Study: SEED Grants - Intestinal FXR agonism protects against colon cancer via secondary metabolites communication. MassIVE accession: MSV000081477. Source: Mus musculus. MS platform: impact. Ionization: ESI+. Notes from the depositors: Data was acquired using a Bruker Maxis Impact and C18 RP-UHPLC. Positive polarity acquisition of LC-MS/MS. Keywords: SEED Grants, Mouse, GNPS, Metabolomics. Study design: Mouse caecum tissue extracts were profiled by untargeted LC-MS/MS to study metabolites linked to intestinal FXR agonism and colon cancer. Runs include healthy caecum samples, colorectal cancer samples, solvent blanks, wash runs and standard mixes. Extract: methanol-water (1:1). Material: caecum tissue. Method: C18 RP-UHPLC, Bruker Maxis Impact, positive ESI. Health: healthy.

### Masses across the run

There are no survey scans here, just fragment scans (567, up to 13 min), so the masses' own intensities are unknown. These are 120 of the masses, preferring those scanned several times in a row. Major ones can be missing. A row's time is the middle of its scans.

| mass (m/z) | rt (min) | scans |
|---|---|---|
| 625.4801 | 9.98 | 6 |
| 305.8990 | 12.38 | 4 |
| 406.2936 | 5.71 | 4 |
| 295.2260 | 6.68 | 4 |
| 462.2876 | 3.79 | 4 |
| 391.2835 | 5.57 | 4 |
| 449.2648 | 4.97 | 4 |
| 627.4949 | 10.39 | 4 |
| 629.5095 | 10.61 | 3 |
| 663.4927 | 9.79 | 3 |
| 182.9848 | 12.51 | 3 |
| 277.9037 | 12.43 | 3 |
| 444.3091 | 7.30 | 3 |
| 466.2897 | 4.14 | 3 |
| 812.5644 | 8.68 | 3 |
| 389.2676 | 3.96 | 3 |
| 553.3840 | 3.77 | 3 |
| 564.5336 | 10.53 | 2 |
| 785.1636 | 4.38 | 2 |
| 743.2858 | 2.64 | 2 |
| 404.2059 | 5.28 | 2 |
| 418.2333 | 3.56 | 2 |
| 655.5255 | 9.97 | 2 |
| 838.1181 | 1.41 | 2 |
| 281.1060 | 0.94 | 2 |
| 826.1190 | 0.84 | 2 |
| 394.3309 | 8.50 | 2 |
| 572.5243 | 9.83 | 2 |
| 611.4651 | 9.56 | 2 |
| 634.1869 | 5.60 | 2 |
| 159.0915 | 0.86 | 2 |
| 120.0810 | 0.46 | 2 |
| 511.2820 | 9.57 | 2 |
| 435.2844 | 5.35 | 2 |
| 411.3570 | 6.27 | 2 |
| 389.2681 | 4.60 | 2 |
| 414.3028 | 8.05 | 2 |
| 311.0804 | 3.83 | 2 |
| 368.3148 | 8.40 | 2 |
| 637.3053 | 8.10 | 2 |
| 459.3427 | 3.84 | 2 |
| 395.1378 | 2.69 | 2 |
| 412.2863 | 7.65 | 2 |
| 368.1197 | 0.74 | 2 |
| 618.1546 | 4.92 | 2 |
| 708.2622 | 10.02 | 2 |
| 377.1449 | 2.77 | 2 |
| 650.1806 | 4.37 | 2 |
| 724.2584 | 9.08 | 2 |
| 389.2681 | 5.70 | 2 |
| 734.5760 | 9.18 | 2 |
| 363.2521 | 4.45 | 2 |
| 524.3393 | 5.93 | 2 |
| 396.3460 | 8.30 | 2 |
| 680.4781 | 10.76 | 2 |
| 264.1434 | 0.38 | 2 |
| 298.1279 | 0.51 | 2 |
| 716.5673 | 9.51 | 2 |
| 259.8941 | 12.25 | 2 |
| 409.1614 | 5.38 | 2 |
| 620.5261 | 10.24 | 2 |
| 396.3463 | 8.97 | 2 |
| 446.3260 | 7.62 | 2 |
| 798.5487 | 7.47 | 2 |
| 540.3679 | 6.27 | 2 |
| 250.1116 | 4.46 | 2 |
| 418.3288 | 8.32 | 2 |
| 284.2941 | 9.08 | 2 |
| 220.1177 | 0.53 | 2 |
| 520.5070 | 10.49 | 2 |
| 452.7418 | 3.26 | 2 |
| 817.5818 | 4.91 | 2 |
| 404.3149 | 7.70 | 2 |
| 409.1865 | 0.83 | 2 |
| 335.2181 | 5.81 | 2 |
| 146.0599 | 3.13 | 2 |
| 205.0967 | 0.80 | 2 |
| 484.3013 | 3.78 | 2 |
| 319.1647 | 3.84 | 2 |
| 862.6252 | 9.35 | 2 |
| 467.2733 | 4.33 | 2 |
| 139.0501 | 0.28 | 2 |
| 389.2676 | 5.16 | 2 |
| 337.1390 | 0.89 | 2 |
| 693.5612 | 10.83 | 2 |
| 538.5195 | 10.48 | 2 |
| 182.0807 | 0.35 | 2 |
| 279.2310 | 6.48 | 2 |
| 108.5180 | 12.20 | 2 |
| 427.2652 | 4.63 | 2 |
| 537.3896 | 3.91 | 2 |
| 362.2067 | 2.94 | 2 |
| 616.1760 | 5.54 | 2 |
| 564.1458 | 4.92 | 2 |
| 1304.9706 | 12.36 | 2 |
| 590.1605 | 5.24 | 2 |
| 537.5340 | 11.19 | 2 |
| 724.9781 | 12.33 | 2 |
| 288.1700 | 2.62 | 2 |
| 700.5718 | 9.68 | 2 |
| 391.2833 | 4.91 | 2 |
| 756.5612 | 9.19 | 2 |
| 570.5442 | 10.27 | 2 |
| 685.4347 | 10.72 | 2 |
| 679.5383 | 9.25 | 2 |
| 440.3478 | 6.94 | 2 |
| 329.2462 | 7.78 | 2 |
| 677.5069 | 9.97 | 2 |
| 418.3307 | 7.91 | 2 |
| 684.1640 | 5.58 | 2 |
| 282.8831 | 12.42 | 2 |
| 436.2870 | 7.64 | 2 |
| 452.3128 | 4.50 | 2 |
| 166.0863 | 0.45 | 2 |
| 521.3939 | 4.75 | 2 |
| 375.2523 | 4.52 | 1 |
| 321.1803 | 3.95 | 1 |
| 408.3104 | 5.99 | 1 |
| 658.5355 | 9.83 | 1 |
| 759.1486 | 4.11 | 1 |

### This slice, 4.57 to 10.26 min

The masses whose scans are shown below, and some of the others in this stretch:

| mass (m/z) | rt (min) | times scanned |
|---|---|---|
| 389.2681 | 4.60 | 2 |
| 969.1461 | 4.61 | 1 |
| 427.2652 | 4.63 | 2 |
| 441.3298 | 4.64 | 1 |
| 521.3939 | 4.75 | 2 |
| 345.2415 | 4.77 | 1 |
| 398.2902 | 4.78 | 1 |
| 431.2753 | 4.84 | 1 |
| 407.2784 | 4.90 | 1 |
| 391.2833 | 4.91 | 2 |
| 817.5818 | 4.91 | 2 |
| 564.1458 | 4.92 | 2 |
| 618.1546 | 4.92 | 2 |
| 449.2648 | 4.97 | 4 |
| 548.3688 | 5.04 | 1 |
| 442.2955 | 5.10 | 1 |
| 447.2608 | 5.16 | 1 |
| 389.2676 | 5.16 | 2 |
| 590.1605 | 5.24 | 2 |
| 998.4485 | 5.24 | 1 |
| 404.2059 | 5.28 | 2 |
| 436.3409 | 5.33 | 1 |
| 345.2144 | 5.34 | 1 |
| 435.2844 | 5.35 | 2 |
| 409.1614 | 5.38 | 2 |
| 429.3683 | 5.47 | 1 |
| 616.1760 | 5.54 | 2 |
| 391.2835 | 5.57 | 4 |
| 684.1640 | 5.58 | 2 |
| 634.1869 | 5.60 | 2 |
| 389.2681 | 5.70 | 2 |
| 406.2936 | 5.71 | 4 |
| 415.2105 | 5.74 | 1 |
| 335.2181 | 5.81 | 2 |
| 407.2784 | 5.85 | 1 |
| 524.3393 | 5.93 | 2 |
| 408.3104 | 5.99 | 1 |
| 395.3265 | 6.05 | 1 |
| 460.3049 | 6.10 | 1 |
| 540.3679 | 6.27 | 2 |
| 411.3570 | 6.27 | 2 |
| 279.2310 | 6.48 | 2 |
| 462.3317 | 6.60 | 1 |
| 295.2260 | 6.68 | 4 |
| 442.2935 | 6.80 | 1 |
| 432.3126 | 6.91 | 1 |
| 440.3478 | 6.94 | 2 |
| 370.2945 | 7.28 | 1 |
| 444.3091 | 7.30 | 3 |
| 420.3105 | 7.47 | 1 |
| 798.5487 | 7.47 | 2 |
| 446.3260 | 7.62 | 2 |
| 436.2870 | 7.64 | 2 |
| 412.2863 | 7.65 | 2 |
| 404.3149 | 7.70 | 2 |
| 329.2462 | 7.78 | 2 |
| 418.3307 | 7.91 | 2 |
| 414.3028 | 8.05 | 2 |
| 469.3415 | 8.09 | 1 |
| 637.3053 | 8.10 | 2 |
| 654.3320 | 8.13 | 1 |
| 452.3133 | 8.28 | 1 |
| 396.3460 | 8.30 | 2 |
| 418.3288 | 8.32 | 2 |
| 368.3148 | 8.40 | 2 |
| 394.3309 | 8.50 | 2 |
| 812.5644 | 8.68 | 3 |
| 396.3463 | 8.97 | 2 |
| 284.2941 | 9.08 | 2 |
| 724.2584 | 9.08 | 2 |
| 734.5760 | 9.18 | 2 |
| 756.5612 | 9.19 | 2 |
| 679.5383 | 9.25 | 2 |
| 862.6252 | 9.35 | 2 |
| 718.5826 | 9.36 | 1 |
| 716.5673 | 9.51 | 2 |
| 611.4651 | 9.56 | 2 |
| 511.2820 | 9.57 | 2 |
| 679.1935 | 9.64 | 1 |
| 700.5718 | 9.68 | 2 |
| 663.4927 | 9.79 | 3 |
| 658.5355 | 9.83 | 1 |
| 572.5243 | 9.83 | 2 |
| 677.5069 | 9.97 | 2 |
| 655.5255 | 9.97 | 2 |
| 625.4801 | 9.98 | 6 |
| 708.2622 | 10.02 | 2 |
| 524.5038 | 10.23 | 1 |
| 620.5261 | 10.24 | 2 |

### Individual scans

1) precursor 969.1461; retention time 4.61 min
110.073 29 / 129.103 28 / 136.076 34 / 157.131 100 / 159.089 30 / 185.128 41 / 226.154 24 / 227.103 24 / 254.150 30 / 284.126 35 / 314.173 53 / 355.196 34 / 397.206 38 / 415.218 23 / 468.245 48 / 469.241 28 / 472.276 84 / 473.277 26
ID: Small ions: 136.076 C8H10NO+, 129.103 C6H13N2O+. Possible markers: 136.076 (tyrosine immonium).

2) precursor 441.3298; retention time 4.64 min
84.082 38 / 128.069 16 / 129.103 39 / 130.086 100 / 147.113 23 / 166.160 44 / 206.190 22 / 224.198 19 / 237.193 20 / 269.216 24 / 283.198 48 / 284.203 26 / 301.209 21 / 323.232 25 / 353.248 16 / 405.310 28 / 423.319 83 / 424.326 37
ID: Best ion formula, uncertain: C24H45N2O5+.
Fragment ions: 129.103: C6H13N2O+; 130.086: C6H12NO2+; 147.113: C6H15N2O2+; 166.160: C11H20N+; 206.190: C14H24N+; 323.232: C18H31N2O3+; 405.310: C24H41N2O3+ (loss of 2 H2O); 423.319: C24H43N2O4+ (loss of H2O)

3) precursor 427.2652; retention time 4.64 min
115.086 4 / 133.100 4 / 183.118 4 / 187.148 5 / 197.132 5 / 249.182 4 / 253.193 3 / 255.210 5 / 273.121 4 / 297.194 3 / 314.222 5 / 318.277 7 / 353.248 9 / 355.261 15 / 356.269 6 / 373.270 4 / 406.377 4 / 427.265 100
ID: Small ions: 115.086 C5H11N2O+.

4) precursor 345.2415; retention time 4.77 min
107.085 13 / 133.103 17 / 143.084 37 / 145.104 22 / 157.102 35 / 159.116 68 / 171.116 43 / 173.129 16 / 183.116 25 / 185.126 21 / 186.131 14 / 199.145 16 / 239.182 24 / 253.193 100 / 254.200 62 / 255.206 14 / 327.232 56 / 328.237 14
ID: The ion is C22H33O3+. Another ion of the same compound would help confirm this.

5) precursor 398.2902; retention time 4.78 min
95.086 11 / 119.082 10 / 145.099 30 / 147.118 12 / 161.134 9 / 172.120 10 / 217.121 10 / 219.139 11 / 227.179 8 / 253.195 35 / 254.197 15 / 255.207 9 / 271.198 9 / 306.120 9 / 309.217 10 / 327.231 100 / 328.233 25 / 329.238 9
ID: Likely formula C22H36O5 ([M+NH4]+, ion C22H40NO5+).
Possible structures for C22H36O5 [M+NH4]+ (probability): Bisnorcholic acid, CC(C(=O)O)C1CCC2C3C(O)CC4CC(O)CCC4(C)C3CC(O)C12C (0.04); Prostalene, CCCCCC(C)(O)C=CC1C(O)CC(O)C1CC=C=CCCC(=O)OC (0.04); CC12CCC(O)CC1CC(O)C1C3CCC(CCCC(=O)O)C3C(O)CC12 (0.03); other (0.89)
Fragment ions: 95.086: C7H11+; 253.195: C19H25+; 327.231: C22H31O2+

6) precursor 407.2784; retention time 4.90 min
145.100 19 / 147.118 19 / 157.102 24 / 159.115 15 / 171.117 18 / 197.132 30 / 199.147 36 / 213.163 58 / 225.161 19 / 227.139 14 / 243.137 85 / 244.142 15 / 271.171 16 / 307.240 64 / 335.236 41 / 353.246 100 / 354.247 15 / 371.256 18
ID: Putatively 3-alpha-7-beta-12-keto (C24H38O5, [M+H]+): CC(CCC(=O)O)C1CCC2C3C(O)CC4CC(O)CCC4(C)C3CC(=O)C12C. (Lipids and lipid-like molecules / Steroids and steroid derivatives).
Fragment ions: 145.100: C11H13+; 157.102: C12H13+; 171.117: C13H15+; 197.132: C15H17+; 199.147: C15H19+; 213.163: C16H21+; 335.236: C24H31O+; 353.246: C24H33O2+ (loss of 3 H2O); 371.256: C24H35O3+ (loss of 2 H2O)

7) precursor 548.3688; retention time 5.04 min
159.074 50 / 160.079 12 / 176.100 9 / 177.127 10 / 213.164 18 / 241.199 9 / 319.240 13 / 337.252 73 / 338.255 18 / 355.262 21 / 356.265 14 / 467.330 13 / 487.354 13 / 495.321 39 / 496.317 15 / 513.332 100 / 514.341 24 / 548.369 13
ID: The ion is C30H50N3O6+. Class: Steroids and steroid derivatives.
Fragment ions: 177.127: C12H17O+; 337.252: C24H33O+; 355.262: C24H35O2+; 487.354: C29H47N2O4+ (loss of CH3NO2); 495.321: C30H43N2O4+ (loss of 2 H2O + NH3); 496.317: C29H42N3O4+; 513.332: C30H45N2O5+ (loss of H2O + NH3); 514.341: C30H46N2O5+•; 548.369: C30H50N3O6+ (precursor)

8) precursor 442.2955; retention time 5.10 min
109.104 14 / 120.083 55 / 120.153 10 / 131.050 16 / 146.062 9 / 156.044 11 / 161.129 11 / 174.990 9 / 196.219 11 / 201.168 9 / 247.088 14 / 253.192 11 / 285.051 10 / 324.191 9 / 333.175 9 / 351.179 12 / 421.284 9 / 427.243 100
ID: Best ion formula, uncertain: C27H40NO4+. This scan alone may not settle the call. Much of the strong signal is not assigned to this ion.

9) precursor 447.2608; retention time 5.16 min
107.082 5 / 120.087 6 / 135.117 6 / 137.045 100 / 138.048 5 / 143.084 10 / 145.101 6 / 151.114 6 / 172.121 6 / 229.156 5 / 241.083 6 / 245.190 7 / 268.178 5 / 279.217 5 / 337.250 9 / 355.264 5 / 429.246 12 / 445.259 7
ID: Small ions: 145.101 C11H13+, 135.117 C10H15+.

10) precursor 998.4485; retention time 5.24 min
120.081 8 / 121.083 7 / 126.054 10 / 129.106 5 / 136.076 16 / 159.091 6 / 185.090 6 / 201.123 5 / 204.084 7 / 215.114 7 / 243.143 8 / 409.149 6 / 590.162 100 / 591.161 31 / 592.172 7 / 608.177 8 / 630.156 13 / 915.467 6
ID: Small ions: 159.091 C10H11N2+, 136.076 C8H10NO+, 120.081 C8H10N+. Possible markers: 136.076 (tyrosine immonium).

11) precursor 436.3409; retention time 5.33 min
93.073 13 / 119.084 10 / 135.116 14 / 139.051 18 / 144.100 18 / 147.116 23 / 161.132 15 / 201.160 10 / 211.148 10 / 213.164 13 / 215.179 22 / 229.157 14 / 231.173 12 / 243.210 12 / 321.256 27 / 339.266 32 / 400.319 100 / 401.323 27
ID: Likely formula C26H45NO4 ([M+H]+, ion C26H46NO4+). Class: Steroids and steroid derivatives.
Possible structures for C26H45NO4 [M+H]+ (probability): CC(CCC(=O)OCCN)C1CCC2C3CCC4CC(O)CCC4(C)C3CC(O)C12C (in silico) (0.21); other (0.79)
Fragment ions: 135.116: C10H15+; 161.132: C12H17+; 211.148: C16H19+; 213.164: C16H21+; 215.179: C16H23+; 229.157: C16H21O+; 231.173: C16H23O+; 243.210: C18H27+; 321.256: C24H33+; 339.266: C24H35O+; 400.319: C26H42NO2+ (loss of 2 H2O)

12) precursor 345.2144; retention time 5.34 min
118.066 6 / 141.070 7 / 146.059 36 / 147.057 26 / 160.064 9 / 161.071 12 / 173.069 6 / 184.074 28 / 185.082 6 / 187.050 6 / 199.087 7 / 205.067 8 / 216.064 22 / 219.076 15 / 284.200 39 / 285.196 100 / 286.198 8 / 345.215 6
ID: Small ions: 141.070 C11H9+.

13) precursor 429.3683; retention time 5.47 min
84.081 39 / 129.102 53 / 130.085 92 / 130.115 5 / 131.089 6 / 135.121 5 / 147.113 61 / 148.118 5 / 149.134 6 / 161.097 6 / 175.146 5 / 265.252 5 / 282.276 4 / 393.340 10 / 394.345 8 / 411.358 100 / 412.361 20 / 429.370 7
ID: Likely formula C24H48N2O4 ([M+H]+, ion C24H49N2O4+). Class: Carboxylic acids and derivatives.
Possible structures for C24H48N2O4 [M+H]+ (probability): 6-amino-2-(12-hydroxyoctadecanoylamino)hexanoic acid, CCCCCCC(O)CCCCCCCCCCC(=O)NC(CCCCN)C(=O)O (0.18); CCCCCCCCCCCCCCCC(O)CC(=O)NC(CCCCN)C(=O)O (in silico) (0.16); other (0.66)
Fragment ions: 84.081: C5H10N+; 129.102: C6H13N2O+; 130.085: C6H12NO2+; 147.113: C6H15N2O2+; 161.097: C11H13O+; 265.252: C18H33O+; 411.358: C24H47N2O3+ (loss of H2O); 429.370: C24H49N2O4+ (precursor)

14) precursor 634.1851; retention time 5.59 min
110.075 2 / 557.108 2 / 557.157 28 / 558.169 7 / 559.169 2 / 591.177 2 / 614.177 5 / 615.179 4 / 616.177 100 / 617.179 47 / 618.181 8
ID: Mass differences fit H2O to 616.177. Formula candidates: C26H31F3N3O12+ 0.33.

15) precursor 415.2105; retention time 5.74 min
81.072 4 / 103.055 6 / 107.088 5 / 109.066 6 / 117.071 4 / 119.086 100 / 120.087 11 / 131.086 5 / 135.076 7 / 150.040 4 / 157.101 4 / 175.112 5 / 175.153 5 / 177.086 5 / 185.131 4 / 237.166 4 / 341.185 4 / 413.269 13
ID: The ion is C24H31O6+.
Fragment ions: 119.086: C9H11+; 131.086: C10H11+; 175.112: C12H15O+

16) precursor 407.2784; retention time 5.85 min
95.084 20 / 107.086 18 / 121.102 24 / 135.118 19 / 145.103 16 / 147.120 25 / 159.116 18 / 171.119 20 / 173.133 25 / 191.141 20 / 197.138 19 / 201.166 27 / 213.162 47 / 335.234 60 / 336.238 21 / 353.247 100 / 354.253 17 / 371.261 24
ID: The ion is C24H39O5+.

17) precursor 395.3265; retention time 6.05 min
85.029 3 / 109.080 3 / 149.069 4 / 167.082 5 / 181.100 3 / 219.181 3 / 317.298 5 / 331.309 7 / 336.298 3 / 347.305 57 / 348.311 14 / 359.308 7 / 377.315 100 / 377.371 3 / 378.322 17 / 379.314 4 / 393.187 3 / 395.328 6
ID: Likely formula C23H42N2O3 ([M+H]+, ion C23H43N2O3+).
Fragment ions: 167.082: C8H11N2O2+; 347.305: C22H39N2O+ (loss of CH4O2); 377.315: C23H41N2O2+ (loss of H2O); 378.322: C23H42N2O2+•; 395.328: C23H43N2O3+ (precursor)

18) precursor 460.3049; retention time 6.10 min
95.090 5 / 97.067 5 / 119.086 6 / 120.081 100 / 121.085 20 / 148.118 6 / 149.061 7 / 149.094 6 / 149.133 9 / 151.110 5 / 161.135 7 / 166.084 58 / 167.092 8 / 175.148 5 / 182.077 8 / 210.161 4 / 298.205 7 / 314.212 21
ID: Likely formula C27H41NO5 ([M+H]+, ion C27H42NO5+). Class: Carboxylic acids and derivatives.
Fragment ions: 119.086: C9H11+; 120.081: C8H10N+; 149.133: C11H17+; 175.148: C13H19+; 314.212: C20H28NO2+

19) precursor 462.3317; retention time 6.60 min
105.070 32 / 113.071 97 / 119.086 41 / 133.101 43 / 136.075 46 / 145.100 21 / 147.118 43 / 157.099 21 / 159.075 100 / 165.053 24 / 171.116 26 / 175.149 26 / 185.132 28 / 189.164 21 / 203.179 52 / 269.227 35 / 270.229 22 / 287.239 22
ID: Likely formula C26H43N3O4 ([M+H]+, ion C26H44N3O4+). Class: Carboxylic acids and derivatives.
Fragment ions: 105.070: C8H9+; 113.071: C5H9N2O+; 119.086: C9H11+; 133.101: C10H13+; 136.075: C8H10NO+; 159.075: C6H11N2O3+; 165.053: C7H7N3O2+•; 171.116: C13H15+; 185.132: C14H17+; 189.164: C14H21+; 203.179: C15H23+; 269.227: C20H29+

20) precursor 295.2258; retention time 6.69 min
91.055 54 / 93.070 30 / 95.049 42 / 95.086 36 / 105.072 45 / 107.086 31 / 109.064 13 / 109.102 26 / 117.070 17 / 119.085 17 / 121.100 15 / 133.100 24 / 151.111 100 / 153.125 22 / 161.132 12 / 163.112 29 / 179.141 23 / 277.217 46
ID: Likely formula C18H30O3 ([M+H]+, ion C18H31O3+).
Fragment ions: 93.070: C7H9+; 95.049: C6H7O+; 107.086: C8H11+; 109.064: C7H9O+; 109.102: C8H13+; 117.070: C9H9+; 119.085: C9H11+; 121.100: C9H13+; 133.100: C10H13+; 151.111: C10H15O+; 161.132: C12H17+; 163.112: C11H15O+; 277.217: C18H29O2+ (loss of H2O)

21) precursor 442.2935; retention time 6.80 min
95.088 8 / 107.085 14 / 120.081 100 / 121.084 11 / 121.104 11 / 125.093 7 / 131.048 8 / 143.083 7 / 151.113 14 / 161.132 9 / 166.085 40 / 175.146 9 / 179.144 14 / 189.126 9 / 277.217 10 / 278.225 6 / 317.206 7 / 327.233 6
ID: The ion is C27H40NO4+. Class: Carboxylic acids and derivatives.
Fragment ions: 107.085: C8H11+; 120.081: C8H10N+; 131.048: C9H7O+; 161.132: C12H17+; 179.144: C12H19O+; 189.126: C13H17O+; 277.217: C18H29O2+

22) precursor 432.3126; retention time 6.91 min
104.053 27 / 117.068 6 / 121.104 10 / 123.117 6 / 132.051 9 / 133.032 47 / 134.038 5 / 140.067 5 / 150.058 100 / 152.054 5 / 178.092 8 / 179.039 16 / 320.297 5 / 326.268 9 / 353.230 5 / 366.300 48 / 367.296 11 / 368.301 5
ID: Likely formula C23H45NO4S ([M+H]+, ion C23H46NO4S+). Class: Carboxylic acids and derivatives.
Possible structures for C23H45NO4S [M+H]+ (probability): CCCCCCC(O)CCCCCCCCCCC(=O)NC(CCSC)C(=O)O (in silico) (0.17); other (0.83)
Fragment ions: 104.053: C4H10NS+; 123.117: C9H15+; 133.032: C5H9O2S+; 150.058: C5H12NO2S+; 326.268: C19H36NO3+; 366.300: C22H40NO3+

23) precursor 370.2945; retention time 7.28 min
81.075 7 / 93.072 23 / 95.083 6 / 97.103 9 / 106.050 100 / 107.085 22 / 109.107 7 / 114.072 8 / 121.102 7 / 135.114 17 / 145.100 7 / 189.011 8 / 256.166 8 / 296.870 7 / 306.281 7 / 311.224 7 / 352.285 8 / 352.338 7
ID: The ion is C21H40NO4+.
Fragment ions: 106.050: C3H8NO3+; 107.085: C8H11+; 352.285: C21H38NO3+ (loss of H2O)

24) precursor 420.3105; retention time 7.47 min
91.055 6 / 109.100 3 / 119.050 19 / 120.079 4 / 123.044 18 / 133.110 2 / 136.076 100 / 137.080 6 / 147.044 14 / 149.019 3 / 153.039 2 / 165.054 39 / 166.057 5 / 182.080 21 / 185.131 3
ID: Neutral formula C25H41NO4 ([M+H]+); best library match Tyr-C16:0, SMILES CCCCCCCCCCCCCCCC(=O)NC(Cc1ccc(O)cc1)C(=O)O. Branching and double-bond position are not determined by this spectrum. Belongs to Organic acids and derivatives / Carboxylic acids and derivatives.
Fragment ions: 91.055: C7H7+; 109.100: C8H13+; 119.050: C8H7O+; 123.044: C7H7O2+; 136.076: C8H10NO+; 147.044: C9H7O2+; 165.054: C9H9O3+; 182.080: C9H12NO3+

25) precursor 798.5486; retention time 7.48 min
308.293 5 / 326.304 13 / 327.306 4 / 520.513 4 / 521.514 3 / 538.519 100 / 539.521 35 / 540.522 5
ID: Likely formula C40H80NO12P ([M+H]+, ion C40H81NO12P+). Class: Sphingolipids.
Fragment ions: 308.293: C20H38NO+; 326.304: C20H40NO2+; 538.519: C34H68NO3+

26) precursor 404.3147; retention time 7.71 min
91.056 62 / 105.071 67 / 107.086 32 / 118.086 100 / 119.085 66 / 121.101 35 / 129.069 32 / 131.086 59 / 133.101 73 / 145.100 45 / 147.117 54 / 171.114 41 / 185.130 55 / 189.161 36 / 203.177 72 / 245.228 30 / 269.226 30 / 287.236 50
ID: Likely formula C25H41NO3 ([M+H]+, ion C25H42NO3+). Class: Carboxylic acids and derivatives.
Fragment ions: 107.086: C8H11+; 118.086: C5H12NO2+; 119.085: C9H11+; 121.101: C9H13+; 129.069: C10H9+; 131.086: C10H11+; 133.101: C10H13+; 145.100: C11H13+; 147.117: C11H15+; 269.226: C20H29+; 287.236: C20H31O+

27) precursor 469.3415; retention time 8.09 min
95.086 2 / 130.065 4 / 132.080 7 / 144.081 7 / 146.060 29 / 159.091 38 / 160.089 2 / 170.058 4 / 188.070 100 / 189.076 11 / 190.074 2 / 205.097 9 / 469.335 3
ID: The ion is C29H45N2O3+. Class: Carboxylic acids and derivatives.
Fragment ions: 132.080: C9H10N+; 144.081: C10H10N+; 146.060: C9H8NO+; 159.091: C10H11N2+; 188.070: C11H10NO2+; 205.097: C11H13N2O2+

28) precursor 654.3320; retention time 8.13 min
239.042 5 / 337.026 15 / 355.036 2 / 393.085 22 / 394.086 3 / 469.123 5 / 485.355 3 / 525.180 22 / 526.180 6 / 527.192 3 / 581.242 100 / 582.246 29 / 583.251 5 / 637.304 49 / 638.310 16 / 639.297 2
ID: Best formula C35H40FN9O3 as [M+H]+; not identified further.
Fragment ions: 525.180: C27H22FN8O3+; 581.242: C31H30FN8O3+ (loss of C4H11N); 637.304: C35H38FN8O3+ (loss of NH3)

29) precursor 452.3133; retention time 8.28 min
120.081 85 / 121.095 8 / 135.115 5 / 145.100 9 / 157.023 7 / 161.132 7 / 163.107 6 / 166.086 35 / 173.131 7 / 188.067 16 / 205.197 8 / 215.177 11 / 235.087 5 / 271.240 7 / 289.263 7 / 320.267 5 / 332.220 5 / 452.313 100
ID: The ion is C27H43NNaO3+. Another ion of the same compound would help confirm this.
Fragment ions: 120.081: C8H10N+; 145.100: C11H13+; 161.132: C12H17+; 166.086: C9H12NO2+; 452.313: C27H43NNaO3+ (precursor)

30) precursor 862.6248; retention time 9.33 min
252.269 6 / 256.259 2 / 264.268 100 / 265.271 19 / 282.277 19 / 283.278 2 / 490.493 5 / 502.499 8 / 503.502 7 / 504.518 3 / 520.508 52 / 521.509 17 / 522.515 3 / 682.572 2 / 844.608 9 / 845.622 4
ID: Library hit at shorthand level: Hex2Cer 18:1;O2/16:0 | C46H87NO13 | [M+H]+. Belongs to dihexosylceramide.
Fragment ions: 252.269: C17H34N+; 264.268: C18H34N+; 502.499: C34H64NO+; 520.508: C34H66NO2+

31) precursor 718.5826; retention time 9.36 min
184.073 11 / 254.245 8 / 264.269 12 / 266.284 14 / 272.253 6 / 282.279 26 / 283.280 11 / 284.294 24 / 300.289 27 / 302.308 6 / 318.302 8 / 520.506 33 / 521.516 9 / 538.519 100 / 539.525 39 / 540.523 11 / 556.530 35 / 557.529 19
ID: Likely formula C40H79NO9 ([M+H]+, ion C40H80NO9+). Class: Fatty Acyls.
Fragment ions: 264.269: C18H34N+; 266.284: C18H36N+; 282.279: C18H36NO+; 284.294: C18H38NO+; 300.289: C18H38NO2+; 520.506: C34H66NO2+; 538.519: C34H68NO3+; 556.530: C34H70NO4+; 557.529: C38H69O2+

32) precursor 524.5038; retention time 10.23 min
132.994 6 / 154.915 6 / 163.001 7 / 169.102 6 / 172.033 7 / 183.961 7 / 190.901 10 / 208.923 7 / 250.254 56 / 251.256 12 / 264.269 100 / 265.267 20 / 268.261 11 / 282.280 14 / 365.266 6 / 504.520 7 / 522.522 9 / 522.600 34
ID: Cer 33:1;O2, C33H65NO3, [M+H]+; ceramide by its class-specific fragments.
Fragment ions: 264.269: C18H34N+; 282.280: C18H36NO+

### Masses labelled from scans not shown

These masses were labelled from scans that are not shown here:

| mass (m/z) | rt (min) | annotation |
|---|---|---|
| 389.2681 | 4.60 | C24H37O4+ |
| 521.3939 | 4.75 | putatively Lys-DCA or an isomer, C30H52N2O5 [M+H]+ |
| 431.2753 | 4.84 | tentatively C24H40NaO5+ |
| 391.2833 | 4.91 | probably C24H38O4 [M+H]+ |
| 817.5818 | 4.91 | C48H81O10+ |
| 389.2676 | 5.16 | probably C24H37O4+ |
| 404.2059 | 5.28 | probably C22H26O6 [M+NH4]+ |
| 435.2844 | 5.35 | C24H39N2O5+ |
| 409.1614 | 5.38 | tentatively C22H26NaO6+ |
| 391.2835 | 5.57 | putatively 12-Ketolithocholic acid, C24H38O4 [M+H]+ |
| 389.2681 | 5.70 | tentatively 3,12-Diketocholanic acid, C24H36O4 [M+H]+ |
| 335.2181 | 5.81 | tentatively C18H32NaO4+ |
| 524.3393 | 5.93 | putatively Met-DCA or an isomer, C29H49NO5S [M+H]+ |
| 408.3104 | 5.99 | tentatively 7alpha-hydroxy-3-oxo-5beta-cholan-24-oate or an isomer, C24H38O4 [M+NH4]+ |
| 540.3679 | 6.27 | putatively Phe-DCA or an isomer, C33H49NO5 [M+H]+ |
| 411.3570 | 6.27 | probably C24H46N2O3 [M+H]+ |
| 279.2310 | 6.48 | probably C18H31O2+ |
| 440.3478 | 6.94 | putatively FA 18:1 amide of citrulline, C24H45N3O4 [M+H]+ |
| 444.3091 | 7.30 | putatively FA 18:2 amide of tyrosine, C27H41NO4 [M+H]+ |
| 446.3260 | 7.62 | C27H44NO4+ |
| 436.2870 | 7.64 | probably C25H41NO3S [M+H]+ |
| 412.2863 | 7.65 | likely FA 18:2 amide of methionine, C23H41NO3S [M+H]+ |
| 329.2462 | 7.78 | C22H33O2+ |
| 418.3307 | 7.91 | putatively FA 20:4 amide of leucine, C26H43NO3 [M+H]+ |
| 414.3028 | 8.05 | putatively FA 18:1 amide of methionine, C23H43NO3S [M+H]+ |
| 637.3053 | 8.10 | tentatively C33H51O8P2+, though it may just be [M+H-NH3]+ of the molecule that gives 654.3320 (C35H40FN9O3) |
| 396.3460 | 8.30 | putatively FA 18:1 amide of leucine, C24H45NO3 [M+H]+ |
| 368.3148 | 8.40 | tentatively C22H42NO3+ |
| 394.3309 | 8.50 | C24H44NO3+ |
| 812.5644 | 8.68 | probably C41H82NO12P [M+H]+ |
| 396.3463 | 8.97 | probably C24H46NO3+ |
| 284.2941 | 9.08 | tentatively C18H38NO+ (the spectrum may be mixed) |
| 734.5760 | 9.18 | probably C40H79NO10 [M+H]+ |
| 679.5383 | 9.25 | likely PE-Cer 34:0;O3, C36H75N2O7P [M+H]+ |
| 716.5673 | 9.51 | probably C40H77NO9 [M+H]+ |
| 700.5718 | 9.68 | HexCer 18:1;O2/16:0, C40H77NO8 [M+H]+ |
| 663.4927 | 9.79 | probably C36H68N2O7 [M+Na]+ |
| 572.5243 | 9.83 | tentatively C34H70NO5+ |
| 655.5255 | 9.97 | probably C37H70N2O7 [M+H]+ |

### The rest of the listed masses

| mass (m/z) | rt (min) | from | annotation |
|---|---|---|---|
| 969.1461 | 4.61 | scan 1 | unknown |
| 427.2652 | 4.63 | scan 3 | unknown |
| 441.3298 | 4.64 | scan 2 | tentatively C24H45N2O5+ |
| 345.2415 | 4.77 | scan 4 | probably C22H33O3+ |
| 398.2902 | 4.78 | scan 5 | probably C22H36O5 [M+NH4]+ |
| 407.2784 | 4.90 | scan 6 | putatively 3-alpha-7-beta-12-keto, C24H38O5 [M+H]+ |
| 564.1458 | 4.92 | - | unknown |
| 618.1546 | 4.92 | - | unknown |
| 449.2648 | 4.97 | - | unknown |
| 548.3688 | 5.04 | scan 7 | C30H50N3O6+ |
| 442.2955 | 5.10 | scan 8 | tentatively C27H40NO4+ (the spectrum may be mixed) |
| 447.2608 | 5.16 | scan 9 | unknown |
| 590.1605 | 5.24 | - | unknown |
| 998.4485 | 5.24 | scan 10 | unknown |
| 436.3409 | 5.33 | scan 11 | probably C26H45NO4 [M+H]+ |
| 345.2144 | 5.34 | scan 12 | unknown |
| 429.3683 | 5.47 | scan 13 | probably C24H48N2O4 [M+H]+ |
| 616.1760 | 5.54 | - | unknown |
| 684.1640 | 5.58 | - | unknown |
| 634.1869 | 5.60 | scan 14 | unknown |
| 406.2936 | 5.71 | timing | probably [M+NH4]+ of the molecule that gives 389.2681 (tentatively 3,12-Diketocholanic acid) |
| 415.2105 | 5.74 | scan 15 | C24H31O6+ |
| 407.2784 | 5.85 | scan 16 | probably C24H39O5+ |
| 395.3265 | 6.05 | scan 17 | probably C23H42N2O3 [M+H]+ |
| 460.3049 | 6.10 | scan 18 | probably C27H41NO5 [M+H]+ |
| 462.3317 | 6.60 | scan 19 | probably C26H43N3O4 [M+H]+ |
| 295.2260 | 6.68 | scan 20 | probably C18H30O3 [M+H]+ |
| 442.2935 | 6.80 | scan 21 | C27H40NO4+ |
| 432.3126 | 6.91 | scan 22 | probably C23H45NO4S [M+H]+ |
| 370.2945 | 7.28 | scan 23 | C21H40NO4+ |
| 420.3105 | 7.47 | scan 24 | putatively Tyr-C16:0 or an isomer, C25H41NO4 [M+H]+ |
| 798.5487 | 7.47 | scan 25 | probably C40H80NO12P [M+H]+ |
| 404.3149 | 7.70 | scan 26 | probably C25H41NO3 [M+H]+ |
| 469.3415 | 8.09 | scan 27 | C29H45N2O3+ |
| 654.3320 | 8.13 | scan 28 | probably C35H40FN9O3 [M+H]+ |
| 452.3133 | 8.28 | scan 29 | probably C27H43NNaO3+ |
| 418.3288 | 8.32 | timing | probably [M+Na]+ of the molecule that gives 396.3460 (putatively FA 18:1 amide of leucine) |
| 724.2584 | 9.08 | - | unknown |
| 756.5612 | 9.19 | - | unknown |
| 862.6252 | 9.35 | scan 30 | putatively Hex2Cer 18:1;O2/16:0, C46H87NO13 [M+H]+ |
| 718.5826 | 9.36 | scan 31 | probably C40H79NO9 [M+H]+ |
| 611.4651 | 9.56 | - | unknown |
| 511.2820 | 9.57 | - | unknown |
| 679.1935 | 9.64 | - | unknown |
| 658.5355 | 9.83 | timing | probably [M+NH4]+ of the molecule that gives 663.4927 (C36H68N2O7) |
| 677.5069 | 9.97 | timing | probably [M+Na]+ of the molecule that gives 655.5255 (C37H70N2O7) |
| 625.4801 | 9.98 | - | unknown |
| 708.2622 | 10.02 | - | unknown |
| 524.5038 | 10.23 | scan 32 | Cer 33:1;O2, C33H65NO3 [M+H]+ |
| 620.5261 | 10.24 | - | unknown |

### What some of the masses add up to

- At 5.70 min, 2 masses probably come from one molecule, tentatively 3,12-Diketocholanic acid (C24H36O4): 389.2681 [M+H]+ and 406.2936 [M+NH4]+.
- At 8.30 min, 2 masses probably come from one molecule, putatively FA 18:1 amide of leucine (C24H45NO3): 396.3460 [M+H]+ and 418.3288 [M+Na]+.
- At 9.79 min, 2 masses probably come from one molecule, C36H68N2O7: 663.4927 [M+Na]+ and 658.5355 [M+NH4]+.
- At 9.97 min, 2 masses probably come from one molecule, C37H70N2O7: 655.5255 [M+H]+ and 677.5069 [M+Na]+.